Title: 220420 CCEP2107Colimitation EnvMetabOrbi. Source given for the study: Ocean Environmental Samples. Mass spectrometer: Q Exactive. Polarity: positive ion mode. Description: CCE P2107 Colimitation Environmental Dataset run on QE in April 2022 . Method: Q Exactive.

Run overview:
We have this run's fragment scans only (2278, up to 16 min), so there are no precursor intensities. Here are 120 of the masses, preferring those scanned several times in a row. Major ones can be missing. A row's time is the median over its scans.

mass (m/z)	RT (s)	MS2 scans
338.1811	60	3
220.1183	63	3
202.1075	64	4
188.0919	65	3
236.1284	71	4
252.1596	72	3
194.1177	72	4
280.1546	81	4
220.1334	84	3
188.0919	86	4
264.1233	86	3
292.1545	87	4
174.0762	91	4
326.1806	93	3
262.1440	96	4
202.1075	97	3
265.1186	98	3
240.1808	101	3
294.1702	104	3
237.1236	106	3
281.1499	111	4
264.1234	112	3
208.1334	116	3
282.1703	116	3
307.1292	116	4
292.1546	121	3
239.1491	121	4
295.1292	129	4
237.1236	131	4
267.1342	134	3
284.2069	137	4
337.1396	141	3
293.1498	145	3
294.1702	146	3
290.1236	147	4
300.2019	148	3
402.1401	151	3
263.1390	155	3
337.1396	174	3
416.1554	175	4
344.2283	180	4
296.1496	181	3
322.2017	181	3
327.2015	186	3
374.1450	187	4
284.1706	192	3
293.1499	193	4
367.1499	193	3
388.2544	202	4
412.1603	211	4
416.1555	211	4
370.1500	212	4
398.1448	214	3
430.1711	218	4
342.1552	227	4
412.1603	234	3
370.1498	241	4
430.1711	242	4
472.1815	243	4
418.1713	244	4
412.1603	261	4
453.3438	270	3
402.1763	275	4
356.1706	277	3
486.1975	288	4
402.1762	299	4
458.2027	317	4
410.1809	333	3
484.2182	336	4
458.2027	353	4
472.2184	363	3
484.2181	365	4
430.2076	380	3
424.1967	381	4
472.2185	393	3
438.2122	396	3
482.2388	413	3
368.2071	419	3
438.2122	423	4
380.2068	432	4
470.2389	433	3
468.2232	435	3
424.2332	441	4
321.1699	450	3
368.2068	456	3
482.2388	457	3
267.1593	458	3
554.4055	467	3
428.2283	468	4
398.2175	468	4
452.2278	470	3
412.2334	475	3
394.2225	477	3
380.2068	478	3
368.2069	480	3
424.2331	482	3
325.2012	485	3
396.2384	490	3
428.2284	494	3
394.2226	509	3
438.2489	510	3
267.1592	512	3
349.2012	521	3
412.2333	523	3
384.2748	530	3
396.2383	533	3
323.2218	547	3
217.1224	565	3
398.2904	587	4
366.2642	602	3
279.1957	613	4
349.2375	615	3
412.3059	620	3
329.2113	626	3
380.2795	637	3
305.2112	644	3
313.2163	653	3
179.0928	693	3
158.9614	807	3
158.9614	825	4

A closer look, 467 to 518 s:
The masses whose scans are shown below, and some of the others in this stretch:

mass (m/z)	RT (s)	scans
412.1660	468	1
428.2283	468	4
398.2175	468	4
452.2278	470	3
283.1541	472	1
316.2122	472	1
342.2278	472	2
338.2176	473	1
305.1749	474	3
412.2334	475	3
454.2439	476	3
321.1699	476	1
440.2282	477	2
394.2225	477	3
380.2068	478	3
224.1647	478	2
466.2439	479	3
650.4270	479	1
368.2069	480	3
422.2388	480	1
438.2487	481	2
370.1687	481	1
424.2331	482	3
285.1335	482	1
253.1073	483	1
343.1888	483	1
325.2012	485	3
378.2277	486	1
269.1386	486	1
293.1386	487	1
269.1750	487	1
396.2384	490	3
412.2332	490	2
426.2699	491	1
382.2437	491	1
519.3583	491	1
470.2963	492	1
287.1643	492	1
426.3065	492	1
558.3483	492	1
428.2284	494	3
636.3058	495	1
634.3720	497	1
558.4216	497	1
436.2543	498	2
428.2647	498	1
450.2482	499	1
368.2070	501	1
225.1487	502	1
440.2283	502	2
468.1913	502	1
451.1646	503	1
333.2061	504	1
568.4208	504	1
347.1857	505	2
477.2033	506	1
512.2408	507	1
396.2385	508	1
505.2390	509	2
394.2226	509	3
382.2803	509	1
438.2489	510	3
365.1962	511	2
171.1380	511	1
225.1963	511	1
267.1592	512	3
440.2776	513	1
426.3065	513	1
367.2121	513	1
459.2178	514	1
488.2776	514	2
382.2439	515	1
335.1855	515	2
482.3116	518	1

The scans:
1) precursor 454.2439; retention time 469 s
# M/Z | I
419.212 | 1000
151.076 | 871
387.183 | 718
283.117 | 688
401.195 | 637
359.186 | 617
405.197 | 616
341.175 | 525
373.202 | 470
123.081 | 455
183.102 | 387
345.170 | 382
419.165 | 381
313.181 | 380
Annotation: Ion C23H36NO8+, likely [M+NH4]+ of C23H32O8; structure open. Likely class: Prenol lipids.
Peak assignments:
123.081 = C8H11O+
151.076 = C9H11O2+
183.102 = C10H15O3+
313.181 = C20H25O3+
341.175 = C21H25O4+
345.170 = C20H25O5+
359.186 = C21H27O5+
373.202 = C22H29O5+

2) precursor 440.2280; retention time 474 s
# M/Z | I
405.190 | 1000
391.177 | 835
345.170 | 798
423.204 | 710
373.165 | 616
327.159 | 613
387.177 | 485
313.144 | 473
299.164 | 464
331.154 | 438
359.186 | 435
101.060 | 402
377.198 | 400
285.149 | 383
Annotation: The ion is C22H34NO8+. This scan alone may not settle the call.
Peak assignments:
101.060 = C5H9O2+
299.164 = C19H23O3+
313.144 = C19H21O4+
327.159 = C20H23O4+
331.154 = C19H23O5+
345.170 = C20H25O5+
359.186 = C21H27O5+
373.165 = C21H25O6+
391.177 = C21H27O7+
405.190 = C22H29O7+ (H2O + NH3 lost)

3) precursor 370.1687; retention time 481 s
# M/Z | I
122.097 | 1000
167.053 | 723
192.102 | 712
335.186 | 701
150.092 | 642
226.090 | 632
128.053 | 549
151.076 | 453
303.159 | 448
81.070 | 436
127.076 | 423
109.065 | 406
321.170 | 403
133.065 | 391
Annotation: Ion C18H28NO5S+, likely [M+H]+ of C18H27NO5S; structure open.
Peak assignments:
81.070 = C6H9+
109.065 = C7H9O+
122.097 = C8H12N+
127.076 = C7H11O2+
128.053 = C6H10NS+
133.065 = C9H9O+
150.092 = C9H12NO+
151.076 = C9H11O2+
167.053 = C9H11OS+
192.102 = C11H14NO2+ (C7H14O3S lost)
226.090 = C11H16NO2S+ (C7H12O3 lost)
303.159 = C18H23O4+
321.170 = C18H25O5+ (H3NS lost)

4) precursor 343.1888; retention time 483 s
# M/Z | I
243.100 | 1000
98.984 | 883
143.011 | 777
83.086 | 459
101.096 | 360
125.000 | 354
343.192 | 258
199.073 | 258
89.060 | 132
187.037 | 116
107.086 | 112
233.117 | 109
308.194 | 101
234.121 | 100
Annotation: [M+H]+ of C14H31O7P; best candidate, uncertain: bis(2-butoxyethyl) 2-hydroxyethyl phosphate, CCCCOCCOP(=O)(OCCO)OCCOCCCC. Likely class: Organic phosphoric acids and derivatives.
Peak assignments:
83.086 = C6H11+
89.060 = C4H9O2+
98.984 = H4O4P+
101.096 = C6H13O+
107.086 = C8H11+
125.000 = C2H6O4P+
143.011 = C2H8O5P+
187.037 = C4H12O6P+ (C10H20O lost)
199.073 = C6H16O5P+ (C8H16O2 lost)
243.100 = C8H20O6P+ (C6H12O lost)
343.192 = C14H32O7P+ (precursor)
Structure candidates for C14H31O7P [M+H]+, most likely first:
59% bis(2-butoxyethyl) 2-hydroxyethyl phosphate, CCCCOCCOP(=O)(OCCO)OCCOCCCC
5% CCCCOCCOCCOP(=O)(O)OCCOCCCC (in silico)
36% other

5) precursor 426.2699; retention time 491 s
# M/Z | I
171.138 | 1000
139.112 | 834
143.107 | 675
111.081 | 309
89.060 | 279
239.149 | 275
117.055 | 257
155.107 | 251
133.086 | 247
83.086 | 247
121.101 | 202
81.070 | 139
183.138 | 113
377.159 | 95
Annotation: Ion C19H40NO9+, likely [M+NH4]+ of C19H36O9; structure open. This scan alone may not settle the call.
Peak assignments:
81.070 = C6H9+
83.086 = C6H11+
89.060 = C4H9O2+
111.081 = C7H11O+
117.055 = C5H9O3+
121.101 = C9H13+
133.086 = C6H13O3+
139.112 = C9H15O+
143.107 = C8H15O2+
155.107 = C9H15O2+
171.138 = C10H19O2+
183.138 = C11H19O2+
239.149 = C10H23O6+ (C9H17NO3 lost)
Structure candidates for C19H36O9 [M+NH4]+, most likely first:
10% COC(=O)CCCCCCOCCOCCOCCOCCOCC(=O)OC (in silico)
90% other

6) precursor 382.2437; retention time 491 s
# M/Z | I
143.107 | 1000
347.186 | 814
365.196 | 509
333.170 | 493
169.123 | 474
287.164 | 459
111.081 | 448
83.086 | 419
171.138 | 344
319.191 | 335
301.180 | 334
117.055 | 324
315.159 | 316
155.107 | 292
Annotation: The ion is C17H36NO8+. This scan alone may not settle the call. Some main peaks are unassigned, so the spectrum may be mixed.

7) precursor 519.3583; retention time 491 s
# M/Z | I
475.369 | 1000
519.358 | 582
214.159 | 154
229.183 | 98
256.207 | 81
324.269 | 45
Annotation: Ion C33H47N2O3+, likely [M+H]+ of C33H46N2O3; structure open.
Peak assignments:
214.159 = C15H20N+
256.207 = C18H26N+
324.269 = C23H34N+ (C10H13NO3 lost)
475.369 = C32H47N2O+ (CO2 lost)
519.358 = C33H47N2O3+ (precursor)

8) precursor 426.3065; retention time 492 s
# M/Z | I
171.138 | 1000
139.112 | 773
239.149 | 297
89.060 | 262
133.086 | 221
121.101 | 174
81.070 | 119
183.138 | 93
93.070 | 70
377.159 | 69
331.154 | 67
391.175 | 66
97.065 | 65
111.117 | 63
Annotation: Ion C20H44NO8+, likely [M+NH4]+ of C20H40O8; structure open.
Peak assignments:
81.070 = C6H9+
89.060 = C4H9O2+
93.070 = C7H9+
97.065 = C6H9O+
111.117 = C8H15+
121.101 = C9H13+
133.086 = C6H13O3+
139.112 = C9H15O+
171.138 = C10H19O2+
183.138 = C11H19O2+
239.149 = C10H23O6+ (C10H21NO2 lost)

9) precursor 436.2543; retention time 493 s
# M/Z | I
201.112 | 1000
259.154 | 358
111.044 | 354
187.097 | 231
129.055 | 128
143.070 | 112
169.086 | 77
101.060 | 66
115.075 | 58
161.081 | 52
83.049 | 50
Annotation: [M+NH4]+ of C20H34O9; probably (AA-BD)2 linear, O=C(O)CCCCC(=O)OCCCCOC(=O)CCCCC(=O)OCCCCO or a near isomer.
Peak assignments:
83.049 = C5H7O+
101.060 = C5H9O2+
111.044 = C6H7O2+
115.075 = C6H11O2+
129.055 = C6H9O3+
143.070 = C7H11O3+
161.081 = C7H13O4+
169.086 = C9H13O3+
187.097 = C9H15O4+
201.112 = C10H17O4+
259.154 = C13H23O5+ (C7H15NO4 lost)

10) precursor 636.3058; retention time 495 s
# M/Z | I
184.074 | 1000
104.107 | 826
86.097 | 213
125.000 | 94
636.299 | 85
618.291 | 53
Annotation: By mass alone: 104.107 C5H14NO+, 86.097 C5H12N+. No formula scored well. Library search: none.

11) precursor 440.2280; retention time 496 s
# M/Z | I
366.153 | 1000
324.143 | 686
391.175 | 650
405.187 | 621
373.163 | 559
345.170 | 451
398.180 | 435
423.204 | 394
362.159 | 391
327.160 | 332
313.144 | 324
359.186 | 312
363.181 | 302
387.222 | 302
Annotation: Ion C22H34NO8+, likely [M+NH4]+ of C22H30O8; structure open.
Peak assignments:
313.144 = C19H21O4+
327.160 = C20H23O4+
345.170 = C20H25O5+
359.186 = C21H27O5+
363.181 = C20H27O6+ (C2H7NO2 lost)
391.175 = C21H27O7+

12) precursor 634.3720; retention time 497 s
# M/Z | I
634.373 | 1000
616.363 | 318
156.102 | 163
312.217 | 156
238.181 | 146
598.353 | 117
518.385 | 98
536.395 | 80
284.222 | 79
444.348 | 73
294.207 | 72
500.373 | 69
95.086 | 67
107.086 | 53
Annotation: Losses from the precursor: H2O to 616.363, H3PO4 to 536.395. By mass alone: 156.102 C8H14NO2+, 107.086 C8H11+, 95.086 C7H11+. Tentative formulas, best first: C33H57KNO8+, score 0.43. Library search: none.

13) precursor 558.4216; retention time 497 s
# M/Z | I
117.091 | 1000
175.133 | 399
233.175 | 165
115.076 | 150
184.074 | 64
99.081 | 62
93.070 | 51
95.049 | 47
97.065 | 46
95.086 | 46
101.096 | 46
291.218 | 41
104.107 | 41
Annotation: [M+NH4]+ of C27H56O10; best candidate, uncertain: PPG (9), CC(O)COC(C)COC(C)COC(C)COC(C)COC(C)COC(C)COC(C)COC(C)CO. Likely class: Organooxygen compounds.
Peak assignments:
93.070 = C7H9+
95.049 = C6H7O+
95.086 = C7H11+
97.065 = C6H9O+
99.081 = C6H11O+
101.096 = C6H13O+
115.076 = C6H11O2+
117.091 = C6H13O2+
175.133 = C9H19O3+
233.175 = C12H25O4+
291.218 = C15H31O5+
Structure candidates for C27H56O10 [M+NH4]+, most likely first:
64% PPG (9), CC(O)COC(C)COC(C)COC(C)COC(C)COC(C)COC(C)COC(C)COC(C)CO
36% other

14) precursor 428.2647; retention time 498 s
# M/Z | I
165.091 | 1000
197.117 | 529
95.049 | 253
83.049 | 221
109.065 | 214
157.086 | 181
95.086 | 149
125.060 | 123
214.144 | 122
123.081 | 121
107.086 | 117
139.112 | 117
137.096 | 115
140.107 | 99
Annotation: Ion C22H38NO7+, likely [M+H]+ of C22H37NO7; structure open.
Peak assignments:
83.049 = C5H7O+
95.049 = C6H7O+
95.086 = C7H11+
107.086 = C8H11+
109.065 = C7H9O+
123.081 = C8H11O+
125.060 = C7H9O2+
137.096 = C9H13O+
139.112 = C9H15O+
140.107 = C8H14NO+
157.086 = C8H13O3+
165.091 = C10H13O2+
197.117 = C11H17O3+
214.144 = C11H20NO3+

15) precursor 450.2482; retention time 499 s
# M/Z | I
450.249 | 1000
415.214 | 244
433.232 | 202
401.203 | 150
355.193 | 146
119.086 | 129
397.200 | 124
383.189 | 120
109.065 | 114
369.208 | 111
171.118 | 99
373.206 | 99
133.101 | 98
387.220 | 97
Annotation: Elutes with scan 14, and the two masses fit one molecule, C22H37NO7, as [M+H]+ there and [M+Na]+ here. Going by this scan only: Ion C24H36NO7+, likely [M+NH4]+ of C24H32O7; structure open. This scan alone may not settle the call.
Peak assignments:
109.065 = C7H9O+
119.086 = C9H11+
133.101 = C10H13+
171.118 = C13H15+
450.249 = C24H36NO7+ (precursor)

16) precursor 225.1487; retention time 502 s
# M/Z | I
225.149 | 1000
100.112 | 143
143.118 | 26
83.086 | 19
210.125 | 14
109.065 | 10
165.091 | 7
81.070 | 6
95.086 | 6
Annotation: The ion is C13H21O3+. This scan alone may not settle the call.

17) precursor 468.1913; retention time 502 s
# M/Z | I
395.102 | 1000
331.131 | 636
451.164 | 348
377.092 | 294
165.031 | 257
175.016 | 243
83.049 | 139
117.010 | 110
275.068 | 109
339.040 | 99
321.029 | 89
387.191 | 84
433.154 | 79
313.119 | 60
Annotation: Losses from the precursor: NH3 to 451.164. By mass alone: 83.049 C5H7O+. No formula scored well. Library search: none.

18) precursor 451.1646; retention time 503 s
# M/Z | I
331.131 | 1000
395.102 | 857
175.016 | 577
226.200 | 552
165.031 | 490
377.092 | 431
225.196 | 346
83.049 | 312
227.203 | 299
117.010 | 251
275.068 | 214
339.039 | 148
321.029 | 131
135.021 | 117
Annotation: Tentative composition C19H33O8P2+.
Peak assignments:
83.049 = C5H7O+
135.021 = C4H8O3P+
165.031 = C5H10O4P+
175.016 = C6H8O4P+
321.029 = C11H15O7P2+ (C8H18O lost)
339.039 = C11H17O8P2+ (C8H16 lost)
377.092 = C15H23O7P2+ (C4H10O lost)
395.102 = C15H25O8P2+ (C4H8 lost)

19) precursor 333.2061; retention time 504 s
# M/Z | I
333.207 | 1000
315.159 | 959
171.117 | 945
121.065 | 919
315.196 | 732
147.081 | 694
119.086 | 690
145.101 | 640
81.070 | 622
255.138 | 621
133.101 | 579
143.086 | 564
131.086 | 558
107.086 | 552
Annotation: The ion is C20H29O4+.
Peak assignments:
81.070 = C6H9+
107.086 = C8H11+
119.086 = C9H11+
121.065 = C8H9O+
131.086 = C10H11+
133.101 = C10H13+
143.086 = C11H11+ (C9H18O4 lost)
145.101 = C11H13+ (C9H16O4 lost)
147.081 = C10H11O+ (C10H18O3 lost)
171.117 = C13H15+ (C7H14O4 lost)
255.138 = C17H19O2+
315.196 = C20H27O3+ (H2O lost)
333.207 = C20H29O4+ (precursor)

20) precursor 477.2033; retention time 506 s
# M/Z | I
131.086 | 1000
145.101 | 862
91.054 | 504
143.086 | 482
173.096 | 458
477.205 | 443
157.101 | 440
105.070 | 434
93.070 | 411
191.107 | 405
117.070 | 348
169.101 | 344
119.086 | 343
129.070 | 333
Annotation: By mass alone: 169.101 C13H13+, 157.101 C12H13+, 145.101 C11H13+, 143.086 C11H11+, 131.086 C10H11+, 129.070 C10H9+, 119.086 C9H11+, 117.070 C9H9+, 105.070 C8H9+, 93.070 C7H9+, 91.054 C7H7+. No formula scored well. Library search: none.

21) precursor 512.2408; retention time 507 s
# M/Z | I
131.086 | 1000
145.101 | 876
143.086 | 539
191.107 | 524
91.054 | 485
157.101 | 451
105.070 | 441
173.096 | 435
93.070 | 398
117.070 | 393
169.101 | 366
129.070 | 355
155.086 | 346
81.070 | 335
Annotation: Tentative formulas, best first: C25H39NO8P+, score 0.71. Top candidate: [M+H]+ of C25H38NO8P. If C25H39NO8P+: assigned ions: 191.107 C12H15O2+, 173.096 C12H13O+, 169.101 C13H13+, 157.101 C12H13+, 155.086 C12H11+, 145.101 C11H13+, 143.086 C11H11+, 131.086 C10H11+, 129.070 C10H9+, 117.070 C9H9+, 105.070 C8H9+, 93.070 C7H9+, 91.054 C7H7+, 81.070 C6H9+. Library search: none.

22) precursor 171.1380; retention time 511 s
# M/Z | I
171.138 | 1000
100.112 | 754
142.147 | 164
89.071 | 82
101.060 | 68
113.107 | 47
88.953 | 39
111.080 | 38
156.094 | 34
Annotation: Ion C10H19O2+, likely [M+H]+ of C10H18O2; structure open.

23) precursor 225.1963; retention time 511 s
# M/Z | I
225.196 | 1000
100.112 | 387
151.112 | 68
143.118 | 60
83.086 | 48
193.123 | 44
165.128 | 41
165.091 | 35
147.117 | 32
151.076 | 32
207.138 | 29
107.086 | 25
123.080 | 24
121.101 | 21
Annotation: [M+H]+ of C13H24N2O, probably Dicyclohexylurea, O=C(NC1CCCCC1)NC1CCCCC1. Likely class: Organic carbonic acids and derivatives.
Peak assignments:
83.086 = C6H11+ (C7H14N2O lost)
100.112 = C6H14N+ (C7H11NO lost)
107.086 = C8H11+ (C5H14N2O lost)
121.101 = C9H13+ (C4H12N2O lost)
123.080 = C8H11O+ (C5H14N2 lost)
143.118 = C7H15N2O+ (C6H10 lost)
147.117 = C11H15+
151.112 = C10H15O+ (C3H10N2 lost)
165.128 = C11H17O+ (C2H8N2 lost)
225.196 = C13H25N2O+ (precursor)
Structure candidates for C13H24N2O [M+H]+, most likely first:
71% Dicyclohexylurea, O=C(NC1CCCCC1)NC1CCCCC1
29% other

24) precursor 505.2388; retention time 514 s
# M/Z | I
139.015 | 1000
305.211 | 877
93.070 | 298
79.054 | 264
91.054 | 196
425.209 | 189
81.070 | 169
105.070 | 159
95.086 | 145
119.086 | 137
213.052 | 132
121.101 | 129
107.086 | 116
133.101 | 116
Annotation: By mass alone: 133.101 C10H13+, 121.101 C9H13+, 119.086 C9H11+, 107.086 C8H11+, 105.070 C8H9+, 95.086 C7H11+, 93.070 C7H9+, 91.054 C7H7+, 81.070 C6H9+, 79.054 C6H7+. No formula scored well. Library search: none.

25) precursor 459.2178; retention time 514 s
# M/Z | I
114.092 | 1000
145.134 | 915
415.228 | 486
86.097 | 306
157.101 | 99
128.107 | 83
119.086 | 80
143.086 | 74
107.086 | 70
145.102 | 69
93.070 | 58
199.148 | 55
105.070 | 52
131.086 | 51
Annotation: Tentative composition C23H37Cl2N2O3+.
Peak assignments:
86.097 = C5H12N+
93.070 = C7H9+
105.070 = C8H9+
107.086 = C8H11+
114.092 = C6H12NO+
119.086 = C9H11+
128.107 = C7H14NO+
131.086 = C10H11+
143.086 = C11H11+
145.102 = C11H13+
145.134 = C7H17N2O+
157.101 = C12H13+
199.148 = C15H19+
415.228 = C22H37Cl2N2O+ (CO2 lost)

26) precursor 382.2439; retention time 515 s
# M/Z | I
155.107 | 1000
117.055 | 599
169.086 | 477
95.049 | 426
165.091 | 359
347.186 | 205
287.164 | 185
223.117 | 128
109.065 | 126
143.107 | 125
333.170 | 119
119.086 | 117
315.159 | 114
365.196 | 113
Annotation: Ion C17H36NO8+, likely [M+NH4]+ of C17H32O8; structure open.
Peak assignments:
95.049 = C6H7O+
109.065 = C7H9O+
117.055 = C5H9O3+
119.086 = C9H11+
143.107 = C8H15O2+
155.107 = C9H15O2+
165.091 = C10H13O2+
169.086 = C9H13O3+
223.117 = C9H19O6+ (C8H17NO2 lost)

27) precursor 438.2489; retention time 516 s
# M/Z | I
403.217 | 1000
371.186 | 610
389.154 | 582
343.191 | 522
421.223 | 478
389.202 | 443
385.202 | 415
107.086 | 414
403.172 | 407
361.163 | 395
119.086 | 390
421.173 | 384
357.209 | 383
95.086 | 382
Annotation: Ion C23H36NO7+, likely [M+NH4]+ of C23H32O7; structure open.
Peak assignments:
95.086 = C7H11+
107.086 = C8H11+
119.086 = C9H11+
343.191 = C21H27O4+
371.186 = C22H27O5+
385.202 = C23H29O5+ (2 H2O + NH3 lost)
421.223 = C23H33O7+ (NH3 lost)

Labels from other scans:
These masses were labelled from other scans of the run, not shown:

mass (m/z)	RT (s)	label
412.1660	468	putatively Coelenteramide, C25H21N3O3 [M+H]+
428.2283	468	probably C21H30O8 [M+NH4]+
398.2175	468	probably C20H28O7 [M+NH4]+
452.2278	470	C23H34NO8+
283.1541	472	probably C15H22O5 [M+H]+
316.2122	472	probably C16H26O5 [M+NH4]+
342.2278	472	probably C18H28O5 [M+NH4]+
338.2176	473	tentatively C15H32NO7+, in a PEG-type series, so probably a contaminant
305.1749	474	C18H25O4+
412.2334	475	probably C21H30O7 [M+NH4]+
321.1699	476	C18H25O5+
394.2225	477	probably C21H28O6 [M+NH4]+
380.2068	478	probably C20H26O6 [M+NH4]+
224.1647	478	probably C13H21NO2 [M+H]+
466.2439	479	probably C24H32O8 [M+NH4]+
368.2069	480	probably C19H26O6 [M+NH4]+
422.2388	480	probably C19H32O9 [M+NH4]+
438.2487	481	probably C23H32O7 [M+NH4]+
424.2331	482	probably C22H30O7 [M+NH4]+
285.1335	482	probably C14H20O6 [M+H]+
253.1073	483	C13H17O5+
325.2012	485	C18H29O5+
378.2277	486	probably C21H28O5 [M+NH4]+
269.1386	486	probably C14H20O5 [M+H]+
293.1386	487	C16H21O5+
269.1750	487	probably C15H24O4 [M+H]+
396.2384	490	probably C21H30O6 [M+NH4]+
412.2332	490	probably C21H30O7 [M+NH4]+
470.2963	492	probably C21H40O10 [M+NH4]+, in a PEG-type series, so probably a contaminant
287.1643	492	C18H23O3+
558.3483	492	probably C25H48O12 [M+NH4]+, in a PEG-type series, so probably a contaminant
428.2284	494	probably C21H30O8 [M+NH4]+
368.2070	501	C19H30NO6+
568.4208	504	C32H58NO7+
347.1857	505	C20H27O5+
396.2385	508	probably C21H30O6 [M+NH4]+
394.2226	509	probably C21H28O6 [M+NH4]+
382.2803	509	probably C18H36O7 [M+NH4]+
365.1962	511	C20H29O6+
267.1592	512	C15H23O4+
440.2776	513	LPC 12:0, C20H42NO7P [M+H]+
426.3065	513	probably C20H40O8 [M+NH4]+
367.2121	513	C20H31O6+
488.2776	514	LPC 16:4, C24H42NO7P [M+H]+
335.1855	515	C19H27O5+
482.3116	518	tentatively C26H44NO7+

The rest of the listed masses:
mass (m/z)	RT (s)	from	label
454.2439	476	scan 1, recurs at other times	probably C23H32O8 [M+NH4]+ (perhaps background, or a peak's tail)
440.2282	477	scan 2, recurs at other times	probably C22H34NO8+ (perhaps background, or a peak's tail)
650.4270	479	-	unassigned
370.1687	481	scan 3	probably C18H27NO5S [M+H]+
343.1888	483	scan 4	tentatively bis(2-butoxyethyl) 2-hydroxyethyl phosphate, C14H31O7P [M+H]+, usually a lab contaminant
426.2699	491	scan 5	probably C19H36O9 [M+NH4]+, in a PEG-type series, so probably a contaminant
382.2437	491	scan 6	probably C17H36NO8+ (the spectrum may be mixed), in a PEG-type series, so probably a contaminant
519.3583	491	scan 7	probably C33H46N2O3 [M+H]+
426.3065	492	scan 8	probably C20H40O8 [M+NH4]+
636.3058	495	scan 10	unassigned
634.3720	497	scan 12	unassigned
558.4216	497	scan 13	tentatively PPG (9), C27H56O10 [M+NH4]+, usually a lab contaminant
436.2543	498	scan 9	likely (AA-BD)2 linear or an isomer, C20H34O9 [M+NH4]+, usually a lab contaminant
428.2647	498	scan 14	probably C22H37NO7 [M+H]+
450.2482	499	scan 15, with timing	probably C24H32O7 [M+NH4]+, though it may just be [M+Na]+ of the molecule that gives 428.2647 (C22H37NO7)
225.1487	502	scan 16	probably C13H21O3+
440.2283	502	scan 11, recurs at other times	probably C22H30O8 [M+NH4]+ (perhaps background, or a peak's tail)
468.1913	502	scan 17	unassigned
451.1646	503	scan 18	tentatively C19H33O8P2+
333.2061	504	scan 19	C20H29O4+
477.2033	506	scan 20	unassigned
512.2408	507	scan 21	unassigned
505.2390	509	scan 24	unassigned
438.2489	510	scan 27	probably C23H32O7 [M+NH4]+
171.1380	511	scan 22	probably C10H18O2 [M+H]+
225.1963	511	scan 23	likely Dicyclohexylurea, C13H24N2O [M+H]+, usually a lab contaminant
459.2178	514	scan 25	tentatively C23H37Cl2N2O3+
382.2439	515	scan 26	probably C17H32O8 [M+NH4]+, in a PEG-type series, so probably a contaminant